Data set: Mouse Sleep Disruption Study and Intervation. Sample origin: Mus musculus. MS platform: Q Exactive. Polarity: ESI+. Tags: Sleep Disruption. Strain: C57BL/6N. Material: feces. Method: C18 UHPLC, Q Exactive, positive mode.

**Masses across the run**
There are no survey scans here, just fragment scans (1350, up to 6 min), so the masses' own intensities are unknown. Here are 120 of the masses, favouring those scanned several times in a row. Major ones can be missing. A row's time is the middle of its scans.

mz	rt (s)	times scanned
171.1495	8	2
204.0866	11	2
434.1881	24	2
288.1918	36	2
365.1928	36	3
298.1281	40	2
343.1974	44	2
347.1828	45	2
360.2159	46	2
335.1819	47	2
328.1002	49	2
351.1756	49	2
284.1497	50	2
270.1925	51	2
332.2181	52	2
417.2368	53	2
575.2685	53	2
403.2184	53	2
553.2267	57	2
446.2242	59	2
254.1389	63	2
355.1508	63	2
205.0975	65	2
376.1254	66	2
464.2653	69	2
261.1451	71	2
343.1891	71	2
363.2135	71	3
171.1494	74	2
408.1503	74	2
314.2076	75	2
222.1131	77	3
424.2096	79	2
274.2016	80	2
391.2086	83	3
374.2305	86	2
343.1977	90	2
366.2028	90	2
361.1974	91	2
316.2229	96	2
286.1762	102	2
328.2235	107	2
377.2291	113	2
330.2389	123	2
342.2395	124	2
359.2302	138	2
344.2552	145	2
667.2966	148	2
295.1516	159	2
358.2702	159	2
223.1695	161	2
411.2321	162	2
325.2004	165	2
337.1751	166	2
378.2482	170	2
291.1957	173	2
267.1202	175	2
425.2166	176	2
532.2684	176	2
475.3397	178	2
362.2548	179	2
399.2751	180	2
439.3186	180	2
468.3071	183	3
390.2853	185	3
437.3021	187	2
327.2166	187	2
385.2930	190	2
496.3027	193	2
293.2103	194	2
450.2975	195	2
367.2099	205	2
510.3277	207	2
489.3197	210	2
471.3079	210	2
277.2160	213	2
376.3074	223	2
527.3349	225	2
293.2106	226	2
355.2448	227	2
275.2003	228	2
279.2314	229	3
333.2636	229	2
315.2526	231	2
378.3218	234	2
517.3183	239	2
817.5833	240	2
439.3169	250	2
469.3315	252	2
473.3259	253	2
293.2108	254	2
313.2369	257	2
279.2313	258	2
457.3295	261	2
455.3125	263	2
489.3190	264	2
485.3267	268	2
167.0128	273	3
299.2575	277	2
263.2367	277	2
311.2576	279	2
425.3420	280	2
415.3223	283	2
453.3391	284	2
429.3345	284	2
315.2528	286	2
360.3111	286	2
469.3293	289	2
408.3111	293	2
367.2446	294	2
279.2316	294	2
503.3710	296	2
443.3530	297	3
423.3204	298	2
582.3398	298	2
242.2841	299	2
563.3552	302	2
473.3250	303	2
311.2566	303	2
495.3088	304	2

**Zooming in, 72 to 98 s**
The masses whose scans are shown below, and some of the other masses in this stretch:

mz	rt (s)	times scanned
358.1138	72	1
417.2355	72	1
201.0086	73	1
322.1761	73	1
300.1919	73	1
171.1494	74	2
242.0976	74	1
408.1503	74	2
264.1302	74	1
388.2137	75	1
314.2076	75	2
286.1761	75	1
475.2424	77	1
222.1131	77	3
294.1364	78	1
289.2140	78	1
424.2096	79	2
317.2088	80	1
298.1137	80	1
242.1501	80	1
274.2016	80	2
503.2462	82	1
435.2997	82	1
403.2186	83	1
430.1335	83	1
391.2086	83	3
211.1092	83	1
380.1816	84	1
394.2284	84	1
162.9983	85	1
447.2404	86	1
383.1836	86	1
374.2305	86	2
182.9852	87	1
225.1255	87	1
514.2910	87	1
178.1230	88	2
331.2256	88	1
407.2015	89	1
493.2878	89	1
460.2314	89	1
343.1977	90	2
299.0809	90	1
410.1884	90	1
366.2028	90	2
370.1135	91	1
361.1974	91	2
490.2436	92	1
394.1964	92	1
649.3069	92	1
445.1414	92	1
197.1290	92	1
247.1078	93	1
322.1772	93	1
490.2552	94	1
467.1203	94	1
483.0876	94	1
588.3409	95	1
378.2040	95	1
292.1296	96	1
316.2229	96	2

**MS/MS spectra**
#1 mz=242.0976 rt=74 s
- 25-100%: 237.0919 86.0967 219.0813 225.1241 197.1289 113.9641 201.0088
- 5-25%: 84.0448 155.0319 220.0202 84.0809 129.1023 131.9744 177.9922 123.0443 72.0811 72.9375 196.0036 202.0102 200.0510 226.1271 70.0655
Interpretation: Low-mass fragments fit 86.0967 C5H12N+, 84.0809 C5H10N+, 84.0448 C4H6NO+, 72.0811 C4H10N+, 70.0655 C4H8N+. Often a marker: 86.0967 (leucine or isoleucine immonium), 84.0448 (glutamate or glutamine fragment); isomers are possible.

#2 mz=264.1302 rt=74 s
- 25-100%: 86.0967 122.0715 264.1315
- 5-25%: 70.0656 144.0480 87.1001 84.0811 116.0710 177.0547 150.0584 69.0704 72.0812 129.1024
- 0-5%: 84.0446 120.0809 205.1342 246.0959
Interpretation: Low-mass fragments fit 86.0967 C5H12N+. Often a marker: 86.0967 (leucine or isoleucine immonium); isomers are possible.

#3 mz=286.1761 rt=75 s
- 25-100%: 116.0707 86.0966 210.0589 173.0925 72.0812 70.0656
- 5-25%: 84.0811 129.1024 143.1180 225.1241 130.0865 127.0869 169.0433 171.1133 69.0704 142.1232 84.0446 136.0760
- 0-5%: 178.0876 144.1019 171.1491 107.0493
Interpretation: Tentative composition C13H24N3O4+. A better scan would help confirm this. Estimated probability 0.69.
Assigned peaks:
m/z 225.1241 C11H17N2O3+ (loss of C2H7NO)
m/z 173.0925 C7H13N2O3+
m/z 171.1133 C8H15N2O2+
m/z 143.1180 C7H15N2O+
m/z 142.1232 C8H16NO+
m/z 136.0760 C8H10NO+
m/z 130.0865 C6H12NO2+
m/z 129.1024 C6H13N2O+
m/z 127.0869 C6H11N2O+
m/z 116.0707 C5H10NO2+
m/z 86.0966 C5H12N+
m/z 84.0811 C5H10N+
m/z 84.0446 C4H6NO+
m/z 72.0812 C4H10N+
m/z 70.0656 C4H8N+
m/z 69.0704 C5H9+

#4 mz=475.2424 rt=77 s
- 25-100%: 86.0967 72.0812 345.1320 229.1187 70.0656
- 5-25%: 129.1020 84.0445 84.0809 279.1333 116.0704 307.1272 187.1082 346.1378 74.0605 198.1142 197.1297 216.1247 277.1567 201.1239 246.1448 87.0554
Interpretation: Likely formula C20H34N4O9 ([M+H]+, ion C20H35N4O9+). Estimated probability 0.93.
Assigned peaks:
m/z 279.1333 C14H19N2O4+
m/z 277.1567 C15H21N2O3+
m/z 246.1448 C10H20N3O4+
m/z 229.1187 C10H17N2O4+
m/z 216.1247 C10H18NO4+
m/z 201.1239 C9H17N2O3+
m/z 197.1297 C10H17N2O2+
m/z 187.1082 C8H15N2O3+
m/z 129.1020 C6H13N2O+
m/z 116.0704 C5H10NO2+
m/z 87.0554 C3H7N2O+
m/z 86.0967 C5H12N+
m/z 84.0809 C5H10N+
m/z 84.0445 C4H6NO+
m/z 74.0605 C3H8NO+
m/z 72.0812 C4H10N+
m/z 70.0656 C4H8N+

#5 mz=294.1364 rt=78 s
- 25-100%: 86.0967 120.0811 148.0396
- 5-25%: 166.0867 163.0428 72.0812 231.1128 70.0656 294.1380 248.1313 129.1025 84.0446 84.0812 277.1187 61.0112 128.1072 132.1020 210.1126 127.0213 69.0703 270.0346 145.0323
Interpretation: Tentative formulas, best first: C12H24NO5S+ 0.80. The first would be C12H23NO5S as [M+H]+. If C12H24NO5S+: fragment formulas: 248.1313 C11H22NO3S+, 210.1126 C11H16NO3+, 166.0867 C9H12NO2+, 163.0428 C6H11O3S+, 148.0396 C8H6NO2+, 145.0323 C6H9O2S+, 132.1020 C6H14NO2+, 128.1072 C7H14NO+, 127.0213 C6H7OS+, 120.0811 C8H10N+, 86.0967 C5H12N+, 84.0812 C5H10N+, 84.0446 C4H6NO+, 72.0812 C4H10N+, 70.0656 C4H8N+, 69.0703 C5H9+, 61.0112 C2H5S+. Mass differences fit CH2O2 to 248.1313.

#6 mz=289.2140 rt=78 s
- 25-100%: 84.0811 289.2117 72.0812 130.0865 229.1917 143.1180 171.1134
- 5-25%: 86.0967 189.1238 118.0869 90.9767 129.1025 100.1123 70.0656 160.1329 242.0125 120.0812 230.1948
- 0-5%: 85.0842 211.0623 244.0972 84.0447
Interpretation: Likely formula C14H28N2O4 ([M+H]+, ion C14H29N2O4+). Estimated probability 0.96. Likely class: Carboxylic acids and derivatives.
Assigned peaks:
m/z 289.2117 C14H29N2O4+ (precursor)
m/z 229.1917 C12H25N2O2+ (loss of C2H4O2)
m/z 189.1238 C8H17N2O3+
m/z 171.1134 C8H15N2O2+
m/z 160.1329 C8H18NO2+
m/z 143.1180 C7H15N2O+
m/z 130.0865 C6H12NO2+
m/z 129.1025 C6H13N2O+
m/z 120.0812 C8H10N+
m/z 118.0869 C5H12NO2+
m/z 100.1123 C6H14N+
m/z 86.0967 C5H12N+
m/z 84.0811 C5H10N+
m/z 72.0812 C4H10N+
m/z 70.0656 C4H8N+

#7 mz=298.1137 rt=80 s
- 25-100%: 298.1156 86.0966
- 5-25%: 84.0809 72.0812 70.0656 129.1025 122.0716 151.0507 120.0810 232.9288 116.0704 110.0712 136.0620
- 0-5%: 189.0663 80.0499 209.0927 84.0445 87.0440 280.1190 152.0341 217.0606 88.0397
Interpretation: Mass differences fit C6H10O5 to 136.0620. Low-mass fragments fit 116.0704 C5H10NO2+, 88.0397 C3H6NO2+, 87.0440 C4H7O2+, 86.0966 C5H12N+, 84.0809 C5H10N+, 84.0445 C4H6NO+, 80.0499 C5H6N+, 72.0812 C4H10N+, 70.0656 C4H8N+. Often a marker: 86.0966 (leucine or isoleucine immonium), 84.0809 (lysine or pipecolate immonium), 84.0445 (glutamate or glutamine fragment); isomers are possible.

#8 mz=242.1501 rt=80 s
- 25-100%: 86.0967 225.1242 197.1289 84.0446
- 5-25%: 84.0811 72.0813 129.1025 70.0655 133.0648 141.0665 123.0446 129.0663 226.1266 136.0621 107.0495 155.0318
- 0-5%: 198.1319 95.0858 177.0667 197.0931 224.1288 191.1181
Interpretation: [M+H]+ of C11H19N3O3; a weak lead is CC(C)CC1NC(=O)C(CCC(N)=O)NC1=O or something close to it. Estimated probability 0.60. Likely class: Carboxylic acids and derivatives.
Assigned peaks:
m/z 225.1242 C11H17N2O3+ (loss of NH3)
m/z 197.1289 C10H17N2O2+ (loss of CH3NO)
m/z 197.0931 C9H13N2O3+ (loss of C2H7N)
m/z 141.0665 C6H9N2O2+
m/z 133.0648 C9H9O+
m/z 129.1025 C6H13N2O+
m/z 129.0663 C5H9N2O2+
m/z 123.0446 C7H7O2+
m/z 107.0495 C7H7O+
m/z 95.0858 C7H11+
m/z 86.0967 C5H12N+
m/z 84.0811 C5H10N+
m/z 84.0446 C4H6NO+
m/z 72.0813 C4H10N+
m/z 70.0655 C4H8N+

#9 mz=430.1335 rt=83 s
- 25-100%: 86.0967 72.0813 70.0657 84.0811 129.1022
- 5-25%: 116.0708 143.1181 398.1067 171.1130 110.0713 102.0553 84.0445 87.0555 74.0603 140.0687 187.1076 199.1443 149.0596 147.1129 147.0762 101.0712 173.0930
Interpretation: Likely formula C16H25NO11 ([M+Na]+, ion C16H25NNaO11+). Another ion of the same compound would help confirm this. Estimated probability 0.76.
Assigned peaks:
m/z 398.1067 C15H21NNaO10+ (loss of CH4O)
m/z 173.0930 C10H14NaO+
m/z 149.0596 C9H9O2+
m/z 140.0687 C5H11NNaO2+
m/z 116.0708 C5H10NO2+
m/z 102.0553 C4H8NO2+
m/z 86.0967 C5H12N+
m/z 84.0811 C5H10N+
m/z 84.0445 C4H6NO+
m/z 74.0603 C3H8NO+
m/z 72.0813 C4H10N+
m/z 70.0657 C4H8N+

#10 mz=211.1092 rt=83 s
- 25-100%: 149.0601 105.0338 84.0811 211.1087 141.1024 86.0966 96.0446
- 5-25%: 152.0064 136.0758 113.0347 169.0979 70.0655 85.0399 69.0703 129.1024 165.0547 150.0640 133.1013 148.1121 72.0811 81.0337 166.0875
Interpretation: Tentative composition C10H15N2O3+. A better scan would help confirm this. Estimated probability 0.75.
Assigned peaks:
m/z 211.1087 C10H15N2O3+ (precursor)
m/z 169.0979 C8H13N2O2+ (loss of C2H2O)
m/z 166.0875 C9H12NO2+ (loss of CH3NO)
m/z 165.0547 C9H9O3+ (loss of CH6N2)
m/z 149.0601 C9H9O2+ (loss of CH6N2O)
m/z 141.1024 C7H13N2O+ (loss of C3H2O2)
m/z 136.0758 C8H10NO+ (loss of C2H5NO2)
m/z 129.1024 C6H13N2O+ (loss of C4H2O2)
m/z 113.0347 C4H5N2O2+ (loss of C6H10O)
m/z 105.0338 C7H5O+
m/z 96.0446 C5H6NO+
m/z 86.0966 C5H12N+
m/z 85.0399 C3H5N2O+
m/z 84.0811 C5H10N+
m/z 81.0337 C5H5O+
m/z 72.0811 C4H10N+
m/z 70.0655 C4H8N+
m/z 69.0703 C5H9+

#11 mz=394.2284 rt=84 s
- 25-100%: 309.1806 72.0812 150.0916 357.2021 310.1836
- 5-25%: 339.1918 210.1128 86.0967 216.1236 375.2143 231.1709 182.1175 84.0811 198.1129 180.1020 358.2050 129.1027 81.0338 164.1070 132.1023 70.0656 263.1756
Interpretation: Low-mass fragments fit 86.0967 C5H12N+, 84.0811 C5H10N+, 72.0812 C4H10N+, 70.0656 C4H8N+. Often a marker: 86.0967 (leucine or isoleucine immonium); isomers are possible.

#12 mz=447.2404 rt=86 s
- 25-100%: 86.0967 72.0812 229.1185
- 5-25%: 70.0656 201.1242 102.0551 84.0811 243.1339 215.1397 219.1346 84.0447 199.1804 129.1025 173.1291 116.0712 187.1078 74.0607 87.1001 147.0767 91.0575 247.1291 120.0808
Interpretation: Tentative composition C18H35N6O5S+. This spectrum alone may not be enough to confirm it. Estimated probability 0.53.
Assigned peaks:
m/z 247.1291 C10H19N2O5+
m/z 215.1397 C10H19N2O3+
m/z 201.1242 C9H17N2O3+
m/z 199.1804 C11H23N2O+
m/z 187.1078 C8H15N2O3+
m/z 173.1291 C8H17N2O2+
m/z 147.0767 C5H11N2O3+
m/z 129.1025 C6H13N2O+
m/z 120.0808 C8H10N+
m/z 116.0712 C5H10NO2+
m/z 102.0551 C4H8NO2+
m/z 91.0575 C4H11S+
m/z 86.0967 C5H12N+
m/z 84.0811 C5H10N+
m/z 84.0447 C4H6NO+
m/z 74.0607 C3H8NO+
m/z 72.0812 C4H10N+
m/z 70.0656 C4H8N+

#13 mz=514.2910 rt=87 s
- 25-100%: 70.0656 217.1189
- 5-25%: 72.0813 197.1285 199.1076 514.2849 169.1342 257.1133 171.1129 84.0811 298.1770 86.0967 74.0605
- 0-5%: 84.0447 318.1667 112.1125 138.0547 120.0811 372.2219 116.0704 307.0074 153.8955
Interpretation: Likely formula C23H39N5O8 ([M+H]+, ion C23H40N5O8+). Estimated probability 0.99. Likely class: Peptidomimetics.
Assigned peaks:
m/z 514.2849 C23H40N5O8+ (precursor)
m/z 318.1667 C13H24N3O6+
m/z 298.1770 C14H24N3O4+
m/z 257.1133 C11H17N2O5+
m/z 217.1189 C9H17N2O4+
m/z 199.1076 C9H15N2O3+
m/z 197.1285 C10H17N2O2+
m/z 171.1129 C8H15N2O2+
m/z 169.1342 C9H17N2O+
m/z 138.0547 C7H8NO2+
m/z 120.0811 C8H10N+
m/z 112.1125 C7H14N+
m/z 86.0967 C5H12N+
m/z 84.0811 C5H10N+
m/z 84.0447 C4H6NO+
m/z 74.0605 C3H8NO+
m/z 72.0813 C4H10N+
m/z 70.0656 C4H8N+
Chance of each structure for C23H39N5O8 [M+H]+:
CC(C)C(N)C(=O)N1CCCC1C(=O)NC(C(=O)N1CCCC1C(=O)NC(C(=O)O)C(C)O)C(C)O (in silico) 0.19
none of these 0.81

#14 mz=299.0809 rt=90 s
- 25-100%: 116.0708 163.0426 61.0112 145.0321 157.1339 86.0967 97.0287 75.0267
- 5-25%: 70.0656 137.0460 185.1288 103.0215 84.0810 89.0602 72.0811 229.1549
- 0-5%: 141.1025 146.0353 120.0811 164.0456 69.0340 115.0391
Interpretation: [M+H]+ of C11H14N4O4S; best candidate, uncertain: 5'-Methylthioinosine, CSCC1OC(n2cnc3c(=O)[nH]cnc32)C(O)C1O. Estimated probability 0.68. Likely class: 5'-deoxyribonucleosides.
Assigned peaks:
m/z 163.0426 C6H11O3S+
m/z 145.0321 C6H9O2S+
m/z 137.0460 C5H5N4O+
m/z 116.0708 C5H10NO2+
m/z 103.0215 C4H7OS+
m/z 97.0287 C5H5O2+
m/z 89.0602 C4H9O2+
m/z 86.0967 C5H12N+
m/z 84.0810 C5H10N+
m/z 75.0267 C3H7S+
m/z 72.0811 C4H10N+
m/z 70.0656 C4H8N+
m/z 61.0112 C2H5S+
Chance of each structure for C11H14N4O4S [M+H]+:
5'-Methylthioinosine, CSCC1OC(n2cnc3c(=O)[nH]cnc32)C(O)C1O 0.68
CSC1OC(Cn2cnc3c(=O)[nH]cnc32)C(O)C1O 0.06
none of these 0.26

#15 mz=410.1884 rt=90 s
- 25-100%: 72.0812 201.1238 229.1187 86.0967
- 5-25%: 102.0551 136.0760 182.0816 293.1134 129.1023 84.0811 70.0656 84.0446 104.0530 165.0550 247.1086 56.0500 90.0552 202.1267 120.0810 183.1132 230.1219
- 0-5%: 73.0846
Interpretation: Likely formula C19H27N3O7 ([M+H]+, ion C19H28N3O7+). Estimated probability 0.96. Likely class: Polypeptides.
Assigned peaks:
m/z 293.1134 C14H17N2O5+
m/z 247.1086 C13H15N2O3+
m/z 229.1187 C10H17N2O4+
m/z 201.1238 C9H17N2O3+
m/z 183.1132 C9H15N2O2+
m/z 182.0816 C9H12NO3+
m/z 165.0550 C9H9O3+
m/z 136.0760 C8H10NO+
m/z 129.1023 C6H13N2O+
m/z 120.0810 C8H10N+
m/z 102.0551 C4H8NO2+
m/z 90.0552 C3H8NO2+
m/z 86.0967 C5H12N+
m/z 84.0811 C5H10N+
m/z 84.0446 C4H6NO+
m/z 72.0812 C4H10N+
m/z 70.0656 C4H8N+
m/z 56.0500 C3H6N+
Chance of each structure for C19H27N3O7 [M+H]+:
Val-Glu-Tyr, CC(C)C(N)C(=O)NC(CCC(=O)O)C(=O)NC(Cc1ccc(O)cc1)C(=O)O 0.44
Glu-Val-Tyr, CC(C)C(NC(=O)C(N)CCC(=O)O)C(=O)NC(Cc1ccc(O)cc1)C(=O)O 0.05
none of these 0.51

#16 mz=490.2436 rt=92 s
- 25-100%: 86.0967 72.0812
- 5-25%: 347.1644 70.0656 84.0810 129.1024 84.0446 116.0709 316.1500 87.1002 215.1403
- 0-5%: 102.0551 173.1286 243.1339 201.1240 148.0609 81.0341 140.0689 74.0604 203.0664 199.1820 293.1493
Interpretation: Low-mass fragments fit 116.0709 C5H10NO2+, 86.0967 C5H12N+, 84.0810 C5H10N+, 84.0446 C4H6NO+, 72.0812 C4H10N+, 70.0656 C4H8N+. Often a marker: 86.0967 (leucine or isoleucine immonium), 70.0656 (proline immonium); isomers are possible.

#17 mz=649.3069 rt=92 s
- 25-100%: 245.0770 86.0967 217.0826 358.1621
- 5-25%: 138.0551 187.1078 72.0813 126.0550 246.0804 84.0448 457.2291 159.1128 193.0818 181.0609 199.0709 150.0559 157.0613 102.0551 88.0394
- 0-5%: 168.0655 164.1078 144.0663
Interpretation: Likely formula C26H44N6O13 ([M+H]+, ion C26H45N6O13+). Estimated probability 0.88. Likely class: Polypeptides.
Assigned peaks:
m/z 358.1621 C15H24N3O7+
m/z 199.0709 C8H11N2O4+
m/z 193.0818 C6H13N2O5+
m/z 187.1078 C8H15N2O3+
m/z 181.0609 C8H9N2O3+
m/z 168.0655 C8H10NO3+
m/z 164.1078 C10H14NO+
m/z 159.1128 C7H15N2O2+
m/z 157.0613 C6H9N2O3+
m/z 150.0559 C8H8NO2+
m/z 144.0663 C6H10NO3+
m/z 138.0551 C7H8NO2+
m/z 126.0550 C6H8NO2+
m/z 102.0551 C4H8NO2+
m/z 88.0394 C3H6NO2+
m/z 86.0967 C5H12N+
m/z 84.0448 C4H6NO+
m/z 72.0813 C4H10N+

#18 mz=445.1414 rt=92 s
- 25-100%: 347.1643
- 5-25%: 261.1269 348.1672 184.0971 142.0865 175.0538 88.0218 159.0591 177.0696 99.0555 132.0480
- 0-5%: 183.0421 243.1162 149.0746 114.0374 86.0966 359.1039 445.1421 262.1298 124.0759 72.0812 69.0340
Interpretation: Likely formula C15H29N2O9PS ([M+H]+, ion C15H30N2O9PS+). Estimated probability 0.96. Likely class: Carboxylic acids and derivatives.
Assigned peaks:
m/z 445.1421 C15H30N2O9PS+ (precursor)
m/z 347.1643 C15H27N2O5S+ (loss of H3PO4)
m/z 184.0971 C9H14NO3+
m/z 183.0421 C5H12O5P+
m/z 159.0591 C6H11N2OS+
m/z 149.0746 C5H13N2OS+
m/z 142.0865 C7H12NO2+
m/z 132.0480 C5H10NOS+
m/z 99.0555 C4H7N2O+
m/z 88.0218 C3H6NS+
Chance of each structure for C15H29N2O9PS [M+H]+:
CC(O)CC(=O)SCCNC(=O)CCNC(=O)C(O)C(C)(C)COP(=O)(O)O (in silico) 0.17
none of these 0.83

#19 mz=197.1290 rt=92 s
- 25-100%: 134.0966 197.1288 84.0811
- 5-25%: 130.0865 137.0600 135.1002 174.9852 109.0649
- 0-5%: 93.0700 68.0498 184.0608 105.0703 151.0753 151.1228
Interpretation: [M+H]+ of C10H16N2O2; best candidate, uncertain: alpha-Amino-1H-pyrrole-1-hexanoic acid, NC(CCCCn1cccc1)C(=O)O. Estimated probability 0.61. Likely class: Carboxylic acids and derivatives.
Assigned peaks:
m/z 197.1288 C10H17N2O2+ (precursor)
m/z 137.0600 C8H9O2+ (loss of C2H8N2)
m/z 134.0966 C9H12N+ (loss of CH5NO2)
m/z 130.0865 C6H12NO2+ (loss of C4H5N)
m/z 109.0649 C7H9O+ (loss of C3H8N2O)
m/z 84.0811 C5H10N+
Chance of each structure for C10H16N2O2 [M+H]+:
alpha-Amino-1H-pyrrole-1-hexanoic acid, NC(CCCCn1cccc1)C(=O)O 0.61
Amyclenomycin, NC1C=CC(CCC(N)C(=O)O)C=C1 0.06
none of these 0.33

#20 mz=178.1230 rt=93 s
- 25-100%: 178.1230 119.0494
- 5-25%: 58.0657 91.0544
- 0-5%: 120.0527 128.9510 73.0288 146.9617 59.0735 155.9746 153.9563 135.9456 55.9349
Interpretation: [M]+ of C11H16NO, probably trimethyl(phenacyl)azanium, C[N+](C)(C)CC(=O)c1ccccc1. A better scan would help confirm this. Estimated probability 0.72.
Assigned peaks:
m/z 178.1230 C11H16NO+ (precursor)
m/z 119.0494 C8H7O+ from *CC(=O)c1ccccc1
m/z 91.0544 C7H7+ (loss of C4H9NO)
m/z 58.0657 C3H8N+ dimethyliminium
Chance of each structure for C11H16NO [M]+:
trimethyl(phenacyl)azanium, C[N+](C)(C)CC(=O)c1ccccc1 0.72
none of these 0.28

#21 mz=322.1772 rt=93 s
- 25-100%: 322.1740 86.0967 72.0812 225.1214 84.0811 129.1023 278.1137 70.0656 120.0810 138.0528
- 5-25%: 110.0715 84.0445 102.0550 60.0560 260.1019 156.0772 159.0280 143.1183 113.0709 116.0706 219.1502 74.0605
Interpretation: Tentative composition C16H24N3O4+. A better scan would help confirm this. Estimated probability 0.68.
Assigned peaks:
m/z 322.1740 C16H24N3O4+ (precursor)
m/z 278.1137 C13H16N3O4+ (loss of C3H8)
m/z 260.1019 C13H14N3O3+
m/z 219.1502 C13H19N2O+
m/z 159.0280 C4H5N3O4+•
m/z 156.0772 C6H10N3O2+
m/z 143.1183 C7H15N2O+
m/z 129.1023 C6H13N2O+
m/z 120.0810 C8H10N+
m/z 116.0706 C5H10NO2+
m/z 113.0709 C5H9N2O+
m/z 110.0715 C5H8N3+
m/z 102.0550 C4H8NO2+
m/z 86.0967 C5H12N+
m/z 84.0811 C5H10N+
m/z 84.0445 C4H6NO+
m/z 74.0605 C3H8NO+
m/z 72.0812 C4H10N+
m/z 70.0656 C4H8N+
Chance of each structure for C16H23N3O4 [M+H]+:
Val-Phe-Gly, CC(C)C(N)C(=O)NC(Cc1ccccc1)C(=O)NCC(=O)O 0.45
none of these 0.55

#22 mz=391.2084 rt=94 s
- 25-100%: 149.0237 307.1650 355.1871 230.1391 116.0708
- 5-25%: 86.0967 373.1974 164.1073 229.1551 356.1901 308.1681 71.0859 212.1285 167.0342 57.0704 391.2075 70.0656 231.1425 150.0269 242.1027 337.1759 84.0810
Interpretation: Likely formula C17H30N2O8 ([M+H]+, ion C17H31N2O8+). Estimated probability 0.90. Likely class: Carboxylic acids and derivatives. A better scan would help confirm this.
Assigned peaks:
m/z 391.2075 C17H31N2O8+ (precursor)
m/z 373.1974 C17H29N2O7+ (loss of H2O)
m/z 355.1871 C17H27N2O6+ (loss of 2 H2O)
m/z 337.1759 C17H25N2O5+ (loss of 3 H2O)
m/z 307.1650 C16H23N2O4+
m/z 242.1027 C11H16NO5+
m/z 230.1391 C11H20NO4+
m/z 229.1551 C11H21N2O3+
m/z 212.1285 C11H18NO3+
m/z 167.0342 C8H7O4+
m/z 164.1073 C10H14NO+
m/z 149.0237 C8H5O3+
m/z 116.0708 C5H10NO2+
m/z 86.0967 C5H12N+
m/z 84.0810 C5H10N+
m/z 71.0859 C5H11+
m/z 70.0656 C4H8N+
m/z 57.0704 C4H9+
Chance of each structure for C17H30N2O8 [M+H]+:
CC(C)CC(NCC(=O)C(O)C(O)C(O)CO)C(=O)N1CCCC1C(=O)O (in silico) 0.13
none of these 0.87

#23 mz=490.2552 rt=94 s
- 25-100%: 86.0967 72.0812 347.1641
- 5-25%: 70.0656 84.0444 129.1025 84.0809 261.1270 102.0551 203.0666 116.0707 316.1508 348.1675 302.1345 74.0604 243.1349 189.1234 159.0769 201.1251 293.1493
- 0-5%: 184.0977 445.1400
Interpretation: Tentative composition C20H36N5O9+. Estimated probability 0.53.
Assigned peaks:
m/z 316.1508 C13H22N3O6+
m/z 302.1345 C12H20N3O6+
m/z 293.1493 C15H21N2O4+
m/z 243.1349 C11H19N2O4+
m/z 203.0666 C7H11N2O5+
m/z 189.1234 C8H17N2O3+
m/z 184.0977 C9H14NO3+
m/z 159.0769 C6H11N2O3+
m/z 129.1025 C6H13N2O+
m/z 116.0707 C5H10NO2+
m/z 102.0551 C4H8NO2+
m/z 86.0967 C5H12N+
m/z 84.0809 C5H10N+
m/z 84.0444 C4H6NO+
m/z 74.0604 C3H8NO+
m/z 72.0812 C4H10N+
m/z 70.0656 C4H8N+

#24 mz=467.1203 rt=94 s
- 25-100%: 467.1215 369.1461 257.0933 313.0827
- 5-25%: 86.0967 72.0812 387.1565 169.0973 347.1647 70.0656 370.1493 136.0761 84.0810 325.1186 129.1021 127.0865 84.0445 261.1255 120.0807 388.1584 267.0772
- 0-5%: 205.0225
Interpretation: Elutes with scan 18, and together they fit one molecule, C15H29N2O9PS, as [M+H]+ there and [M+Na]+ here. The ion is then C15H29N2NaO9PS+.
Assigned peaks:
m/z 467.1215 C15H29N2NaO9PS+ (precursor)
m/z 387.1565 C15H28N2NaO6S+ (loss of HPO3)
m/z 369.1461 C15H26N2NaO5S+ (loss of H3PO4)
m/z 169.0973 C8H13N2O2+
m/z 136.0761 C8H10NO+
m/z 129.1021 C6H13N2O+
m/z 127.0865 C6H11N2O+
m/z 120.0807 C8H10N+
m/z 86.0967 C5H12N+
m/z 84.0810 C5H10N+
m/z 84.0445 C4H6NO+
m/z 72.0812 C4H10N+
m/z 70.0656 C4H8N+

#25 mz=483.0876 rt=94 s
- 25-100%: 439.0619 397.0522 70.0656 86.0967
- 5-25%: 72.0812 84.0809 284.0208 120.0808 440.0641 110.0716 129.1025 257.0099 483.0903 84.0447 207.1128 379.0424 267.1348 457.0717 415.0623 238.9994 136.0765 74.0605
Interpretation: Tentative formulas, best first: C19H19N2O13+ 0.25. Low-mass fragments fit 136.0765 C8H10NO+, 120.0808 C8H10N+, 86.0967 C5H12N+, 84.0809 C5H10N+, 84.0447 C4H6NO+, 74.0605 C3H8NO+, 72.0812 C4H10N+, 70.0656 C4H8N+. Often a marker: 120.0808 (phenylalanine immonium), 86.0967 (leucine or isoleucine immonium), 84.0809 (lysine or pipecolate immonium); isomers are possible.

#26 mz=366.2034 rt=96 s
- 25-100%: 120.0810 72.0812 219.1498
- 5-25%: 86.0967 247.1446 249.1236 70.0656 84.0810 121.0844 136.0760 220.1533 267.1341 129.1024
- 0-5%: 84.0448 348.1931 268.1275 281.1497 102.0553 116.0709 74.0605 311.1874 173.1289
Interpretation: [M+H]+ of C18H27N3O5; a weak lead is Val-Phe-Thr, CC(C)C(N)C(=O)NC(Cc1ccccc1)C(=O)NC(C(=O)O)C(C)O or something close to it. Estimated probability 0.70. Likely class: Polypeptides.
Assigned peaks:
m/z 348.1931 C18H26N3O4+ (loss of H2O)
m/z 267.1341 C13H19N2O4+ (loss of C5H9NO)
m/z 249.1236 C13H17N2O3+
m/z 247.1446 C14H19N2O2+
m/z 219.1498 C13H19N2O+
m/z 136.0760 C8H10NO+
m/z 129.1024 C6H13N2O+
m/z 120.0810 C8H10N+
m/z 86.0967 C5H12N+
m/z 84.0810 C5H10N+
m/z 84.0448 C4H6NO+
m/z 72.0812 C4H10N+
m/z 70.0656 C4H8N+

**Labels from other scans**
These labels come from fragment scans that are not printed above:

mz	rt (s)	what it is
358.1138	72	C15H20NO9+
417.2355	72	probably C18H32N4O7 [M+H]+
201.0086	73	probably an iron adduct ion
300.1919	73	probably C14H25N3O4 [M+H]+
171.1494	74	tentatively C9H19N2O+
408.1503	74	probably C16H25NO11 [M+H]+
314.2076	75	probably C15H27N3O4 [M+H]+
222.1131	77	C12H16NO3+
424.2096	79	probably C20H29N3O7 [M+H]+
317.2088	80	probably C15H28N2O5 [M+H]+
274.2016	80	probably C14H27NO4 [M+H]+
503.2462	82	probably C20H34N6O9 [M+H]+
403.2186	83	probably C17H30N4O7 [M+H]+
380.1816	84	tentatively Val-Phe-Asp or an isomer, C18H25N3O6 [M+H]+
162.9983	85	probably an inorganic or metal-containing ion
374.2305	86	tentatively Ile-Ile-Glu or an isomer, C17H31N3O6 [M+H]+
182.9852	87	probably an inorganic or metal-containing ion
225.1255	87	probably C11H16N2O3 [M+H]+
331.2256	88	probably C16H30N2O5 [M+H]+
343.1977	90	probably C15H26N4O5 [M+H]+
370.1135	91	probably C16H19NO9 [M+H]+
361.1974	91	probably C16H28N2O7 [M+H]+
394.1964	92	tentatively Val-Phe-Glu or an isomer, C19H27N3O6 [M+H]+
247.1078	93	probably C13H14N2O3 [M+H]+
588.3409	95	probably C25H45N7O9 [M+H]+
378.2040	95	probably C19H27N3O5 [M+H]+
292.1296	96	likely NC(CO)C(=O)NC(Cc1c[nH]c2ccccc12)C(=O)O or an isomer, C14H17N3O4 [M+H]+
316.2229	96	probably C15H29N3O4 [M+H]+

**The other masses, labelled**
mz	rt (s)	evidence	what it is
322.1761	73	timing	probably [M+Na]+ of the molecule that gives 300.1919 (C14H25N3O4)
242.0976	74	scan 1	unknown
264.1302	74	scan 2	unknown
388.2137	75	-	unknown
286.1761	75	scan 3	tentatively C13H24N3O4+
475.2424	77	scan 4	probably C20H34N4O9 [M+H]+
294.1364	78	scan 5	unknown
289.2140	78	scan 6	probably C14H28N2O4 [M+H]+
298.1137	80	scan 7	unknown
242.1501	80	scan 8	tentatively CC(C)CC1NC(=O)C(CCC(N)=O)NC1=O or an isomer, C11H19N3O3 [M+H]+
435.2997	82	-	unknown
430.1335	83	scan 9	probably C16H25NO11 [M+Na]+
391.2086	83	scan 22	probably C17H30N2O8 [M+H]+
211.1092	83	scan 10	tentatively C10H15N2O3+
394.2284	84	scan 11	unknown
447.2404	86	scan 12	tentatively C18H35N6O5S+
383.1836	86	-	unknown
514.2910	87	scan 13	probably C23H39N5O8 [M+H]+
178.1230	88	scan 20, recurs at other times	likely trimethyl(phenacyl)azanium, C11H16NO [M]+ (perhaps background, or a peak's tail)
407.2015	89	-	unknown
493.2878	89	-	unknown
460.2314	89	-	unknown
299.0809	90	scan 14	tentatively 5'-Methylthioinosine, C11H14N4O4S [M+H]+
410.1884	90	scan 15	probably C19H27N3O7 [M+H]+
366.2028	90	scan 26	tentatively Val-Phe-Thr or an isomer, C18H27N3O5 [M+H]+
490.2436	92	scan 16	unknown
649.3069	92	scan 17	probably C26H44N6O13 [M+H]+
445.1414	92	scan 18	probably C15H29N2O9PS [M+H]+
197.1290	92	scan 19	tentatively alpha-Amino-1H-pyrrole-1-hexanoic acid, C10H16N2O2 [M+H]+
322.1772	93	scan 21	tentatively C16H24N3O4+
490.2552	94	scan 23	tentatively C20H36N5O9+
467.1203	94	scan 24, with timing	probably [M+Na]+ of the molecule that gives 445.1414 (C15H29N2O9PS)
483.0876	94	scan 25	unknown

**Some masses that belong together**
- At 73 s, 2 masses probably come from one molecule, C14H25N3O4: 300.1919 [M+H]+ and 322.1761 [M+Na]+.
- At 92 s, 2 masses probably come from one molecule, C15H29N2O9PS: 445.1414 [M+H]+ and 467.1203 [M+Na]+.